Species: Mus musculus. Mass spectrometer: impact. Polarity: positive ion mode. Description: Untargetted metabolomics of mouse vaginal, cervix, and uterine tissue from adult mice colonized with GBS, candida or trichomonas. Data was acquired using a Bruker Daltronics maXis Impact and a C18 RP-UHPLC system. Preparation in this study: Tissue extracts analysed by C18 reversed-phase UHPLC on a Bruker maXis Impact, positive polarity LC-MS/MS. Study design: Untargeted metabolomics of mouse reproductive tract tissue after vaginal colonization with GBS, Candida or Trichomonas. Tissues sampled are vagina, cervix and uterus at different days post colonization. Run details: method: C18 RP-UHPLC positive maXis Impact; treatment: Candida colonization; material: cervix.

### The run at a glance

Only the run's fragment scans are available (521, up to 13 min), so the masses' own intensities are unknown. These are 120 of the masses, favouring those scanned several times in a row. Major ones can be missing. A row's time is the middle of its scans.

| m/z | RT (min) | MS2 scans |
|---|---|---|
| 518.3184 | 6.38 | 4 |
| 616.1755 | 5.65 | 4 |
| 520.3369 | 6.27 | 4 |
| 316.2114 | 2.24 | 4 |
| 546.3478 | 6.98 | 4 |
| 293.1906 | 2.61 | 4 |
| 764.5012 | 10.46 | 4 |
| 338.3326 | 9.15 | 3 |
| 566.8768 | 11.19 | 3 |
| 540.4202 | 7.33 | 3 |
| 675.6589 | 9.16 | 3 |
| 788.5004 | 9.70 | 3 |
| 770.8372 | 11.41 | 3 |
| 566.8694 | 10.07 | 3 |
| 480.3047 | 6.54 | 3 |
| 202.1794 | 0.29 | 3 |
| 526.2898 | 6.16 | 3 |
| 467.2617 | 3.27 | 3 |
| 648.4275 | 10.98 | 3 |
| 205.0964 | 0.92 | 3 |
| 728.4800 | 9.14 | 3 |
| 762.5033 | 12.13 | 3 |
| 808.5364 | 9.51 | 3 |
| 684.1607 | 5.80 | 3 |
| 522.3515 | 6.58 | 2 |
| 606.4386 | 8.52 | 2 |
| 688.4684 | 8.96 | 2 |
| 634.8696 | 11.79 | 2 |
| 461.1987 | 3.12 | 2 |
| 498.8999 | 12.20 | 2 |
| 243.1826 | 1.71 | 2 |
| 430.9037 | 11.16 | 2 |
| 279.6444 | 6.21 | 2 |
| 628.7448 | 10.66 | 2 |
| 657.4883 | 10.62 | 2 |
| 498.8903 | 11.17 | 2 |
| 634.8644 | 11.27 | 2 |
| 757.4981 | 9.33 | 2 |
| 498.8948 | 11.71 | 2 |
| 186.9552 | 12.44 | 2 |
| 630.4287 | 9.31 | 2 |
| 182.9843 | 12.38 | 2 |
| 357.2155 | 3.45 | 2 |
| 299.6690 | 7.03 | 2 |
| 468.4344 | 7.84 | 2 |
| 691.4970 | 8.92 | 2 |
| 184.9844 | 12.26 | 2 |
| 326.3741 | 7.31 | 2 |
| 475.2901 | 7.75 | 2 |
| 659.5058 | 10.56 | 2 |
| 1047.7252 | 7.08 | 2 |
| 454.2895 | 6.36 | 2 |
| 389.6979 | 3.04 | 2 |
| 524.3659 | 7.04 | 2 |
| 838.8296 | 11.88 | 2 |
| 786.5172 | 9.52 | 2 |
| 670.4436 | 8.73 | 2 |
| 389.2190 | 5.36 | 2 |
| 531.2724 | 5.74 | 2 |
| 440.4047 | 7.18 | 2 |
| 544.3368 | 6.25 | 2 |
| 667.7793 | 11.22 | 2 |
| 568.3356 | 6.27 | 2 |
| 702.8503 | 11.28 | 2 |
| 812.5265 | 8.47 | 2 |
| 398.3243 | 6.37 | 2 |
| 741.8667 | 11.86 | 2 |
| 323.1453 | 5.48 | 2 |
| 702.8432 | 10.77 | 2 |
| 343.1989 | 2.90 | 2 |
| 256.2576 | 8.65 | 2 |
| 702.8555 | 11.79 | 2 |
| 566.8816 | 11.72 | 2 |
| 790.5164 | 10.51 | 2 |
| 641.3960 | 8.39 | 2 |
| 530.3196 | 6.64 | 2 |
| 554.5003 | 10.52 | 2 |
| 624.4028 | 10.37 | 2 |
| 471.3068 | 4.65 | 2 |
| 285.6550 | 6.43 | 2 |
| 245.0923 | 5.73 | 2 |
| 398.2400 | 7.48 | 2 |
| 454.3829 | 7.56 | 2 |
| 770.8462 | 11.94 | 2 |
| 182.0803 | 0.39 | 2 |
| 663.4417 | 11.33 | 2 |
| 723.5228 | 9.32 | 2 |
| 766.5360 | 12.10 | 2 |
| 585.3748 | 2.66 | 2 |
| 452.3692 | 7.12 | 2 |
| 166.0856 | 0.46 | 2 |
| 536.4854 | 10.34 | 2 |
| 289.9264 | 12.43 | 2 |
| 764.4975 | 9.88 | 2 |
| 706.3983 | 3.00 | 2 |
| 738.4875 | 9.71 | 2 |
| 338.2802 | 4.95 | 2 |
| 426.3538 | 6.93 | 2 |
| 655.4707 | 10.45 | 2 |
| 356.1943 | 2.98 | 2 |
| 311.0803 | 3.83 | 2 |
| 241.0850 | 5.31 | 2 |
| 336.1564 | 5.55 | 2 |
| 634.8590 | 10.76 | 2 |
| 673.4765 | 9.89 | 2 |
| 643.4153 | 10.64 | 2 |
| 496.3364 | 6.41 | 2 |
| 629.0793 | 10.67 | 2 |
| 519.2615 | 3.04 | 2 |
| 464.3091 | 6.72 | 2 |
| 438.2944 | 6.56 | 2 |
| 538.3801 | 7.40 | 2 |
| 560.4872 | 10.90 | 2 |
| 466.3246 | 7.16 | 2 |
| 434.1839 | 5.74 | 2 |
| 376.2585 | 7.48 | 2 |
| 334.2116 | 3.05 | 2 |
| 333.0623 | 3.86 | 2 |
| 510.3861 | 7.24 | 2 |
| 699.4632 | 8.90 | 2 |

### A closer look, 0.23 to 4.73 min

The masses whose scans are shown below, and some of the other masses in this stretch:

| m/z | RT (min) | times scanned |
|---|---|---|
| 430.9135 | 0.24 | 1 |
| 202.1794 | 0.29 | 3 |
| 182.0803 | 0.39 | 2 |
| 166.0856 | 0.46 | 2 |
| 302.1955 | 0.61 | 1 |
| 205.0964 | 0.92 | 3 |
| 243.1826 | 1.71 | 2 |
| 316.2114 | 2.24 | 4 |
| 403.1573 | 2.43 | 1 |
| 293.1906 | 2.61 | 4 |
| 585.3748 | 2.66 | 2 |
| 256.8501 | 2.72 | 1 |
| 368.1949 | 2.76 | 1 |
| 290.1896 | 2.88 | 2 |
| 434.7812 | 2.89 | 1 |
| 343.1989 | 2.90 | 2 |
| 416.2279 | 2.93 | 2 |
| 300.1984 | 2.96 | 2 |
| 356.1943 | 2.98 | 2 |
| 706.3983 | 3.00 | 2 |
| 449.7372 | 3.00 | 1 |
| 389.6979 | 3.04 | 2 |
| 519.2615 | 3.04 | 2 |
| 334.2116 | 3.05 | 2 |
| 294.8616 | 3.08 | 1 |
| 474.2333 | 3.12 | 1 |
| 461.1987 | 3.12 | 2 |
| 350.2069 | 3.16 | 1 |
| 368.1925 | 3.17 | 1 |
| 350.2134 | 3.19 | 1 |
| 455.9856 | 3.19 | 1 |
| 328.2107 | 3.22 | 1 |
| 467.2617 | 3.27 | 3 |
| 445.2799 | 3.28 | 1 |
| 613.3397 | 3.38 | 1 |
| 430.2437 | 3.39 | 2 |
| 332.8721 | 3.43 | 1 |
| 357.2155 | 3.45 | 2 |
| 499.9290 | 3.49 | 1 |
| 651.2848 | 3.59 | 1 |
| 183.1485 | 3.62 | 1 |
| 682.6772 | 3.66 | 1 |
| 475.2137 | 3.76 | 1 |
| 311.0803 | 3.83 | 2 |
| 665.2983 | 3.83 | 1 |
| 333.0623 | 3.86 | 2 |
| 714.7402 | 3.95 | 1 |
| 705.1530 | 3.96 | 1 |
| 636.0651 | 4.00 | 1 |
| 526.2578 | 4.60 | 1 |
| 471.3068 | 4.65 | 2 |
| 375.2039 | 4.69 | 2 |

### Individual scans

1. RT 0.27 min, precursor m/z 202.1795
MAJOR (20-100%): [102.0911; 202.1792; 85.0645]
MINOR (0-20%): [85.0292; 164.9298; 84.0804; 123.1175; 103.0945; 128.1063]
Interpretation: [M+H]+ of C11H23NO2. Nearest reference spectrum 4-Hydroxy-1-(2-hydroxyethyl)-2,2,6,6-tetramethylpiperidine, CC1(C)CC(O)CC(C)(C)N1CCO; the fit is partial, so an isomer is as likely.
Peak formulas, by exact mass:
84.0804 = C5H10N+
85.0645 = C5H9O+
102.0911 = C5H12NO+
123.1175 = C9H15+
128.1063 = C7H14NO+ (loss of C4H10O)
202.1792 = C11H24NO2+ precursor

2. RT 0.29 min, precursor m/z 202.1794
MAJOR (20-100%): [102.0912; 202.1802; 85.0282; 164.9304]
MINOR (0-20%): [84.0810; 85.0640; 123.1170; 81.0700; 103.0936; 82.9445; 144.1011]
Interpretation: Tentative: 4-Hydroxy-1-(2-hydroxyethyl)-2,2,6,6-tetramethylpiperidine (C11H23NO2, [M+H]+), CC1(C)CC(O)CC(C)(C)N1CCO, or a close isomer.
Peak formulas, by exact mass:
81.0700 = C6H9+
84.0810 = C5H10N+
85.0640 = C5H9O+
102.0912 = C5H12NO+
123.1170 = C9H15+
202.1802 = C11H24NO2+ precursor

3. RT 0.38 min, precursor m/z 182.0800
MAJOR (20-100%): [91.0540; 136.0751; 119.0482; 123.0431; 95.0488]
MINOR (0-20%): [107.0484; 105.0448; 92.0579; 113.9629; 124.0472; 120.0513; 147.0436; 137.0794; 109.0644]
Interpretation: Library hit: Tyrosine; C9H11NO3; [M+H]+; NC(Cc1ccc(O)cc1)C(=O)O. (Carboxylic acids and derivatives).
Peak formulas, by exact mass:
91.0540 = C7H7+ benzyl/tropylium
95.0488 = C6H7O+ (piece *c1ccc(O)cc1)
107.0484 = C7H7O+ hydroxybenzyl
109.0644 = C7H9O+ (piece *Cc1ccc(O)cc1)
119.0482 = C8H7O+ (loss of CH5NO2)
123.0431 = C7H7O2+ (loss of C2H5NO)
136.0751 = C8H10NO+ tyrosine immonium
147.0436 = C9H7O2+ (loss of H2O + NH3)

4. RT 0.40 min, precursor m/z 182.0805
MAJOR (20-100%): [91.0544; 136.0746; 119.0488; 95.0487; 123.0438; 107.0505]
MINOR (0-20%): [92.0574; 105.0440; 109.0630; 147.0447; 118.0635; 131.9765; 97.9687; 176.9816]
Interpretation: Level 2: Tyrosine | C9H11NO3 | [M+H]+ | NC(Cc1ccc(O)cc1)C(=O)O Ambiguous: 3-Hydroxyphenylalanine (NC(Cc1cccc(O)c1)C(=O)O) fits too.
Peak formulas, by exact mass:
91.0544 = C7H7+ (loss of C2H5NO3)
95.0487 = C6H7O+ (loss of C3H5NO2)
109.0630 = C7H9O+ (loss of C2H3NO2)
118.0635 = C8H8N+ (loss of CH2O2 + H2O)
119.0488 = C8H7O+ (loss of CH5NO2)
123.0438 = C7H7O2+ (loss of C2H5NO)
136.0746 = C8H10NO+ (loss of CH2O2)

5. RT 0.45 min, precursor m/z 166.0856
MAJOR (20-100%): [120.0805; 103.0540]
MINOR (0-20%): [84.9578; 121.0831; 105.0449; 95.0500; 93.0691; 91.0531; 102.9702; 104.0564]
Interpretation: Level 3: C9H11NO2 | [M+H]+ | Phenylalanine or isomer | NC(Cc1ccccc1)C(=O)O.
Peak formulas, by exact mass:
91.0531 = C7H7+ (loss of C2H5NO2)
93.0691 = C7H9+ (loss of C2H3NO2)
95.0500 = C6H7O+ (loss of C3H5NO)
103.0540 = C8H7+ (loss of CH5NO2)
120.0805 = C8H10N+ (loss of CH2O2)

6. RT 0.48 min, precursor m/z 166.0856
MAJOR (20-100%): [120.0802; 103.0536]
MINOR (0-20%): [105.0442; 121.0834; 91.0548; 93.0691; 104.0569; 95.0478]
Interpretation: Level 2: Phenylalanine | C9H11NO2 | [M+H]+ | NC(Cc1ccccc1)C(=O)O. (Organic acids and derivatives > Carboxylic acids and derivatives).
Peak formulas, by exact mass:
91.0548 = C7H7+ benzyl/tropylium
93.0691 = C7H9+ (piece *Cc1ccccc1)
95.0478 = C6H7O+ (loss of C3H5NO)
103.0536 = C8H7+ (loss of CH5NO2)
120.0802 = C8H10N+ phenylalanine immonium

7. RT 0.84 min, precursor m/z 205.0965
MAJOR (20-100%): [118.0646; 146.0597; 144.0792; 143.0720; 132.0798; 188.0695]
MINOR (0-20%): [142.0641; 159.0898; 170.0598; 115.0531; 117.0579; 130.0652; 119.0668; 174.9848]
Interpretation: C11H12N2O2, seen as [M+H]+. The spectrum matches Tryptophan, NC(Cc1c[nH]c2ccccc12)C(=O)O (MSI level 2).
Peak formulas, by exact mass:
115.0531 = C9H7+ (loss of C2H6N2O2)
118.0646 = C8H8N+ (piece *c1c[nH]c2ccccc12)
130.0652 = C9H8N+ indolylmethyl (quinolinium)
132.0798 = C9H10N+ (piece *Cc1c[nH]c2ccccc12)
142.0641 = C10H8N+ (loss of CH5NO2)
144.0792 = C10H10N+ (loss of CH3NO2)
146.0597 = C9H8NO+ (loss of C2H5NO)
159.0898 = C10H11N2+ tryptophan immonium
170.0598 = C11H8NO+ (loss of H2O + NH3)
188.0695 = C11H10NO2+ (loss of NH3)

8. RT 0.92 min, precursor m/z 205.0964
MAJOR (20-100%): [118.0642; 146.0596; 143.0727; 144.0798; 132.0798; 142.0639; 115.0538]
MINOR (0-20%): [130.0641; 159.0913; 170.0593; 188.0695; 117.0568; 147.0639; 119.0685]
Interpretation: Putatively Tryptophan (C11H12N2O2, [M+H]+): NC(Cc1c[nH]c2ccccc12)C(=O)O.
Peak formulas, by exact mass:
115.0538 = C9H7+ (loss of C2H6N2O2)
118.0642 = C8H8N+ (piece *c1c[nH]c2ccccc12)
130.0641 = C9H8N+ indolylmethyl (quinolinium)
132.0798 = C9H10N+ (piece *Cc1c[nH]c2ccccc12)
142.0639 = C10H8N+ (loss of CH5NO2)
144.0798 = C10H10N+ (loss of CH3NO2)
146.0596 = C9H8NO+ (loss of C2H5NO)
159.0913 = C10H11N2+ tryptophan immonium
170.0593 = C11H8NO+ (loss of H2O + NH3)
188.0695 = C11H10NO2+ (loss of NH3)

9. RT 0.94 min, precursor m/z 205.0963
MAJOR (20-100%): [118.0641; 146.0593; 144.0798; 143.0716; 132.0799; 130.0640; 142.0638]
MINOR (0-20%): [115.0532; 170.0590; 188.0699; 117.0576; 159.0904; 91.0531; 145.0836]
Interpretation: C11H12N2O2, seen as [M+H]+. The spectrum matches Tryptophan, NC(Cc1c[nH]c2ccccc12)C(=O)O (MSI level 2). Belongs to Organoheterocyclic compounds / Indoles and derivatives.
Peak formulas, by exact mass:
91.0531 = C7H7+
115.0532 = C9H7+ (loss of C2H6N2O2)
118.0641 = C8H8N+ (piece *c1c[nH]c2ccccc12)
130.0640 = C9H8N+ indolylmethyl (quinolinium)
132.0799 = C9H10N+ (piece *Cc1c[nH]c2ccccc12)
142.0638 = C10H8N+ (loss of CH5NO2)
144.0798 = C10H10N+ (loss of CH3NO2)
146.0593 = C9H8NO+ (loss of C2H5NO)
159.0904 = C10H11N2+ tryptophan immonium
170.0590 = C11H8NO+ (loss of H2O + NH3)
188.0699 = C11H10NO2+ (loss of NH3)

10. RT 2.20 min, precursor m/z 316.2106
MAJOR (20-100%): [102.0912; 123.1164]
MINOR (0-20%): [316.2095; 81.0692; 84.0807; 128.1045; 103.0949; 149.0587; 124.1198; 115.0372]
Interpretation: Ion C16H30NO5+, likely [M+H]+ of C16H29NO5; structure open. (p = 0.91).
Possible structures for C16H29NO5 [M+H]+ (probability):
COC(=O)CCC(=O)OCCN1C(C)(C)CC(O)CC1(C)C (0.11)
CC1(C)CC(OC(=O)CCCC(=O)O)CC(C)(C)N1CCO (in silico) (0.03)
COC(=O)CCC(=O)OC1CC(C)(C)N(CCO)C(C)(C)C1 (in silico) (0.03)
other (0.83)
Peak formulas, by exact mass:
81.0692 = C6H9+
84.0807 = C5H10N+
102.0912 = C5H12NO+
115.0372 = C5H7O3+
123.1164 = C9H15+
128.1045 = C7H14NO+
149.0587 = C9H9O2+
316.2095 = C16H30NO5+ precursor

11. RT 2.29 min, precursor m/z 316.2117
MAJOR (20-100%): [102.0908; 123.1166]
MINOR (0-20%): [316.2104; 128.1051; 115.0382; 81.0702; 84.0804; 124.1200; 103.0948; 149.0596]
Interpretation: Ion C16H30NO5+, likely [M+H]+ of C16H29NO5; structure open. (p = 0.91). Class: Fatty Acyls.
Possible structures for C16H29NO5 [M+H]+ (probability):
COC(=O)CCC(=O)OCCN1C(C)(C)CC(O)CC1(C)C (0.11)
CC1(C)CC(OC(=O)CCCC(=O)O)CC(C)(C)N1CCO (in silico) (0.03)
COC(=O)CCC(=O)OC1CC(C)(C)N(CCO)C(C)(C)C1 (in silico) (0.03)
other (0.83)
Peak formulas, by exact mass:
81.0702 = C6H9+
84.0804 = C5H10N+
102.0908 = C5H12NO+
115.0382 = C5H7O3+
123.1166 = C9H15+
128.1051 = C7H14NO+
149.0596 = C9H9O2+
316.2104 = C16H30NO5+ precursor

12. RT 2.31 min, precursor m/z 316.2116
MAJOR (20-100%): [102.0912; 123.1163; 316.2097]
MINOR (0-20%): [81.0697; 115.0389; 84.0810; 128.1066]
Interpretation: Ion C16H30NO5+, likely [M+H]+ of C16H29NO5; structure open. (p = 0.91). Class: Fatty Acyls.
Possible structures for C16H29NO5 [M+H]+ (probability):
COC(=O)CCC(=O)OCCN1C(C)(C)CC(O)CC1(C)C (0.11)
CC1(C)CC(OC(=O)CCCC(=O)O)CC(C)(C)N1CCO (in silico) (0.03)
COC(=O)CCC(=O)OC1CC(C)(C)N(CCO)C(C)(C)C1 (in silico) (0.03)
other (0.83)
Peak formulas, by exact mass:
81.0697 = C6H9+
84.0810 = C5H10N+
102.0912 = C5H12NO+
115.0389 = C5H7O3+
123.1163 = C9H15+
128.1066 = C7H14NO+
316.2097 = C16H30NO5+ precursor

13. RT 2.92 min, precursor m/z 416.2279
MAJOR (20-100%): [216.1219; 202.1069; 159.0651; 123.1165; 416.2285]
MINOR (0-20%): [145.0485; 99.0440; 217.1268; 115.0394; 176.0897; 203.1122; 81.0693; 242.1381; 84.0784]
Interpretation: Ion C20H34NO8+, likely [M+H]+ of C20H33NO8; structure open. (p = 0.98).
Possible structures for C20H33NO8 [M+H]+ (probability):
COC(=O)CCC(=O)OCCN1C(C)(C)CC(OC(=O)CCC(=O)O)CC1(C)C (in silico) (0.17)
other (0.83)
Peak formulas, by exact mass:
81.0693 = C6H9+
84.0784 = C5H10N+
99.0440 = C5H7O2+
115.0394 = C5H7O3+
123.1165 = C9H15+
145.0485 = C6H9O4+
159.0651 = C7H11O4+
176.0897 = C7H14NO4+
202.1069 = C9H16NO4+
216.1219 = C10H18NO4+
242.1381 = C12H20NO4+
416.2285 = C20H34NO8+ precursor

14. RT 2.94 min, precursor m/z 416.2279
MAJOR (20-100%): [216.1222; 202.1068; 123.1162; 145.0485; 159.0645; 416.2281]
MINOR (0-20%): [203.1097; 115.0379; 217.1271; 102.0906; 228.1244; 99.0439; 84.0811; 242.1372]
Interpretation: Ion C20H34NO8+, likely [M+H]+ of C20H33NO8; structure open. (p = 0.95).
Peak formulas, by exact mass:
84.0811 = C5H10N+
99.0439 = C5H7O2+
102.0906 = C5H12NO+
115.0379 = C5H7O3+
123.1162 = C9H15+
145.0485 = C6H9O4+
159.0645 = C7H11O4+
202.1068 = C9H16NO4+
216.1222 = C10H18NO4+
242.1372 = C12H20NO4+
416.2281 = C20H34NO8+ precursor

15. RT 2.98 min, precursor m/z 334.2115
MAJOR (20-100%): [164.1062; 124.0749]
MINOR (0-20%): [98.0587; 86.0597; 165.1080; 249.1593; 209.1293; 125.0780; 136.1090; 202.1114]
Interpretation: Ion C18H28N3O3+, likely [M+H]+ of C18H27N3O3; structure open. (p = 0.90).
Possible structures for C18H27N3O3 [M+H]+ (probability):
O=C1CCCN1C=CCC(CCN1CCCC1=O)N1CCCC1=O (in silico) (0.07)
O=C1CCCN1C1CC(N2CCCC2=O)CC(N2CCCC2=O)C1 (in silico) (0.03)
other (0.90)
Peak formulas, by exact mass:
86.0597 = C4H8NO+
98.0587 = C5H8NO+
124.0749 = C7H10NO+
164.1062 = C10H14NO+
209.1293 = C16H17+
249.1593 = C14H21N2O2+ (loss of C4H7NO)

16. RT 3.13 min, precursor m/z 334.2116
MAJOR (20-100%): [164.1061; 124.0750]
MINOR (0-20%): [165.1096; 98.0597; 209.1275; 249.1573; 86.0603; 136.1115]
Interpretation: Ion C18H28N3O3+, likely [M+H]+ of C18H27N3O3; structure open. (p = 0.91).
Possible structures for C18H27N3O3 [M+H]+ (probability):
O=C1CCCN1C=CCC(CCN1CCCC1=O)N1CCCC1=O (in silico) (0.07)
O=C1CCCN1C1CC(N2CCCC2=O)CC(N2CCCC2=O)C1 (in silico) (0.03)
other (0.90)
Peak formulas, by exact mass:
86.0603 = C4H8NO+
98.0597 = C5H8NO+
124.0750 = C7H10NO+
136.1115 = C9H14N+
164.1061 = C10H14NO+
209.1275 = C11H17N2O2+
249.1573 = C14H21N2O2+ (loss of C4H7NO)

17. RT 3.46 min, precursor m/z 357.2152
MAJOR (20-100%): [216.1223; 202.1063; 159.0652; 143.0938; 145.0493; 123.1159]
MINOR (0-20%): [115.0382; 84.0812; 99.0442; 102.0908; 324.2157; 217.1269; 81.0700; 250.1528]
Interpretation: Formula candidates: C21H29N2O3+ 0.39. Fragments with one fitting formula: 84.0812 C5H10N+, 81.0700 C6H9+. Possible markers: 84.0812 (lysine or pipecolate immonium).

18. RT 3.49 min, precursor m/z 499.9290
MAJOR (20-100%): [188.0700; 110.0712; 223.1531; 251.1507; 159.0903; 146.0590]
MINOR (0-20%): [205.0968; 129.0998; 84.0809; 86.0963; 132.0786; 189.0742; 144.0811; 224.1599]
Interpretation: Fragments with one fitting formula: 86.0963 C5H12N+, 84.0809 C5H10N+.

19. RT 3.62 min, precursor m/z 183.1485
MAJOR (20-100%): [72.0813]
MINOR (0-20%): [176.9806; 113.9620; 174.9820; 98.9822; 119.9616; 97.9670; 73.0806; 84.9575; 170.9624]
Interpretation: Best ion formula, uncertain: C10H19N2O+. (p = 0.80).
Peak formulas, by exact mass:
72.0813 = C4H10N+

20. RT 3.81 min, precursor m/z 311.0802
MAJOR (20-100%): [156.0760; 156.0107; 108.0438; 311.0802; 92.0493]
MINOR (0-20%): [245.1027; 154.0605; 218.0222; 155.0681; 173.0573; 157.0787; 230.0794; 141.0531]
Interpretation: Composition C12H15N4O4S+; not identified further. (p = 1.00).
Peak formulas, by exact mass:
92.0493 = C6H6N+
108.0438 = C6H6NO+
141.0531 = C7H9O3+
154.0605 = C6H8N3O2+
155.0681 = C8H11O3+
156.0107 = C6H6NO2S+
156.0760 = C6H10N3O2+
218.0222 = C6H8N3O4S+ (loss of C6H7N)
245.1027 = C12H13N4O2+ (loss of H2O2S)
311.0802 = C12H15N4O4S+ precursor

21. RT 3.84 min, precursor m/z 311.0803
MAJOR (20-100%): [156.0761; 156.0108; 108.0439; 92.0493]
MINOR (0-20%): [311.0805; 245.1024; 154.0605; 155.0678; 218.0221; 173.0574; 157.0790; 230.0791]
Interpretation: Composition C12H15N4O4S+; not identified further. (p = 1.00).
Peak formulas, by exact mass:
92.0493 = C6H6N+
108.0439 = C6H6NO+
154.0605 = C6H8N3O2+
155.0678 = C8H11O3+
156.0108 = C6H6NO2S+
156.0761 = C6H10N3O2+
218.0221 = C6H8N3O4S+ (loss of C6H7N)
245.1024 = C12H13N4O2+ (loss of H2O2S)
311.0805 = C12H15N4O4S+ precursor

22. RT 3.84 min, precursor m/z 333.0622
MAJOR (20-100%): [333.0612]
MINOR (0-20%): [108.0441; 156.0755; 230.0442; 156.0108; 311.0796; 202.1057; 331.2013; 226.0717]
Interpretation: Composition C12H14N4NaO4S+; not identified further. (p = 0.93).
Possible structures for C12H14N4O4S [M+Na]+ (probability):
Sulfadoxine, COc1ncnc(NS(=O)(=O)c2ccc(N)cc2)c1OC (0.12)
Sulfadimethoxine, COc1cc(NS(=O)(=O)c2ccc(N)cc2)nc(OC)n1 (0.04)
other (0.84)
Peak formulas, by exact mass:
108.0441 = C6H6NO+
156.0108 = C6H6NO2S+
333.0612 = C12H14N4NaO4S+ precursor

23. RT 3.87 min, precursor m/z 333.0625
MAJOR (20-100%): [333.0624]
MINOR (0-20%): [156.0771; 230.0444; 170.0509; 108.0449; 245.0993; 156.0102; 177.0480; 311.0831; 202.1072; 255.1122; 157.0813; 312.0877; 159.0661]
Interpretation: Tentatively Sulfadimethoxine, COc1cc(NS(=O)(=O)c2ccc(N)cc2)nc(OC)n1 or a related isomer (C12H14N4O4S, [M+Na]+). (p = 0.59). Class: Benzene and substituted derivatives. This scan alone may not settle the call.
Possible structures for C12H14N4O4S [M+Na]+ (probability):
Sulfadimethoxine, COc1cc(NS(=O)(=O)c2ccc(N)cc2)nc(OC)n1 (0.37)
Sulfadoxine, COc1ncnc(NS(=O)(=O)c2ccc(N)cc2)c1OC (0.27)
sulphamoprine, COc1cc(OC)nc(NS(=O)(=O)c2ccc(N)cc2)n1 (0.07)
other (0.29)
Peak formulas, by exact mass:
108.0449 = C6H6NO+
156.0102 = C6H6NO2S+
170.0509 = C4H9N3NaO3+
177.0480 = C9H9N2S+
333.0624 = C12H14N4NaO4S+ precursor

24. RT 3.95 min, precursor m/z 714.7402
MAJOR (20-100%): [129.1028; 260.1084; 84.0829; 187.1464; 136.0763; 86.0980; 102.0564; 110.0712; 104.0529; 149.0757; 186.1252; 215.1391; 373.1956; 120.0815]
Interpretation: Fragments with one fitting formula: 129.1028 C6H13N2O+.

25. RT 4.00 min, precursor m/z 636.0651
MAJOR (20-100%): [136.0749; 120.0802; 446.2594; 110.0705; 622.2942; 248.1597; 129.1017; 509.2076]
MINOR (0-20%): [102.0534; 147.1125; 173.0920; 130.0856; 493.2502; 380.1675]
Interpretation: Fragments with one fitting formula: 120.0802 C8H10N+, 102.0534 C4H8NO2+. Possible markers: 120.0802 (phenylalanine immonium).

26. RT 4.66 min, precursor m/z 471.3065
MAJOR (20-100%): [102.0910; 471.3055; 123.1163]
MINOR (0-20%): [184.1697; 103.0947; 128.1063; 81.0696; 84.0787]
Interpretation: Best ion formula, uncertain: C24H43N2O7+. (p = 0.80).
Peak formulas, by exact mass:
81.0696 = C6H9+
84.0787 = C5H10N+
102.0910 = C5H12NO+
123.1163 = C9H15+
128.1063 = C7H14NO+
184.1697 = C11H22NO+
471.3055 = C24H43N2O7+ precursor

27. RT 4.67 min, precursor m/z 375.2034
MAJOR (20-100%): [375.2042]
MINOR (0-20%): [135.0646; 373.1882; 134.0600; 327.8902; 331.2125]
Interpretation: Best ion formula, uncertain: C24H27N2O2+. This scan alone may not settle the call.

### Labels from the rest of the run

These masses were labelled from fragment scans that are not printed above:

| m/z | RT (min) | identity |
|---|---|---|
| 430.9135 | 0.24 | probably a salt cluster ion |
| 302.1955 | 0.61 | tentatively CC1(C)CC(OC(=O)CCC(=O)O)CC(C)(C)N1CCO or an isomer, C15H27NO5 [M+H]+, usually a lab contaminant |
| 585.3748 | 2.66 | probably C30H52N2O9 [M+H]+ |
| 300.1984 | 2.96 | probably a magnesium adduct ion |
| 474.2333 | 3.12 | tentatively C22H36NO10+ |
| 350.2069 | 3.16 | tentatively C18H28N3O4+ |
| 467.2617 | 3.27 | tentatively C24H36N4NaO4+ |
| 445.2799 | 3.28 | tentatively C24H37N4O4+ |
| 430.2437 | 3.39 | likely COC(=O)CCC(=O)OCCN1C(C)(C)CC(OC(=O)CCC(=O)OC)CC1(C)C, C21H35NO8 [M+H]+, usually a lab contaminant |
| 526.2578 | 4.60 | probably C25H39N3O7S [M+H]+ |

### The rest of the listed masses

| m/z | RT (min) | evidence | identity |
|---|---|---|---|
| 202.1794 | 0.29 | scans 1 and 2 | tentatively 4-Hydroxy-1-(2-hydroxyethyl)-2,2,6,6-tetramethylpiperidine or an isomer, C11H23NO2 [M+H]+, usually a lab contaminant |
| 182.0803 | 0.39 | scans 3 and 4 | putatively Tyrosine, C9H11NO3 [M+H]+ |
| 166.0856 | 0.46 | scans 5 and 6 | putatively Phenylalanine, C9H11NO2 [M+H]+ |
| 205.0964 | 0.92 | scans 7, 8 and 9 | putatively Tryptophan, C11H12N2O2 [M+H]+ |
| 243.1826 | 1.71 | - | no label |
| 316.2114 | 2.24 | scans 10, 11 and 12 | probably C16H29NO5 [M+H]+ |
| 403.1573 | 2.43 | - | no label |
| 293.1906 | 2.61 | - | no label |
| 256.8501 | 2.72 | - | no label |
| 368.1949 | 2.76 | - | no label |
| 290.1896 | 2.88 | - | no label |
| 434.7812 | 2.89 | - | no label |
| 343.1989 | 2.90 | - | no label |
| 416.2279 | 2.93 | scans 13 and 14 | probably C20H33NO8 [M+H]+ |
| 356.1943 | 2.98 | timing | probably [M+Na]+ of the molecule that gives 334.2116 (C18H27N3O3) |
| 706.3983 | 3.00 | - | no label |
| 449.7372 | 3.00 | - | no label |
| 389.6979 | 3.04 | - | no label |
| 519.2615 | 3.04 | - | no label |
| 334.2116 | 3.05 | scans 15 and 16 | probably C18H27N3O3 [M+H]+ |
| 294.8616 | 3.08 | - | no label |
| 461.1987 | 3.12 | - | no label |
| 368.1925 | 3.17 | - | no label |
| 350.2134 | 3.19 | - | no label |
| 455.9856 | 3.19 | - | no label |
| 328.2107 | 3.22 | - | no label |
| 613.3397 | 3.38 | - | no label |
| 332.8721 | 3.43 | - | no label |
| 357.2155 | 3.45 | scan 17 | no label |
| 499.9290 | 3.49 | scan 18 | no label |
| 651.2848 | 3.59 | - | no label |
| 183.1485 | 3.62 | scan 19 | tentatively C10H19N2O+ |
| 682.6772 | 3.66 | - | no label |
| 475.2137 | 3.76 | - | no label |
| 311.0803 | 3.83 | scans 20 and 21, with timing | probably [M+H]+ of the molecule that gives 333.0623 (tentatively Sulfadimethoxine or an isomer), often an added standard |
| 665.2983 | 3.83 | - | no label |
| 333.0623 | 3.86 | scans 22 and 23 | tentatively Sulfadimethoxine or an isomer, C12H14N4O4S [M+Na]+, often an added standard |
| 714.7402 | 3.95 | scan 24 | no label |
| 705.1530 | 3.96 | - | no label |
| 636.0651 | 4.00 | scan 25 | no label |
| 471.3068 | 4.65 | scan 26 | tentatively C24H43N2O7+ |
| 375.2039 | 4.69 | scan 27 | tentatively C24H27N2O2+ |

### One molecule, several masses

- At 3.05 min, 2 masses probably come from one molecule, C18H27N3O3: 334.2116 [M+H]+ and 356.1943 [M+Na]+.
- At 3.86 min, 2 masses probably come from one molecule, tentatively Sulfadimethoxine or an isomer (C12H14N4O4S), often an added standard: 333.0623 [M+Na]+ and 311.0803 [M+H]+.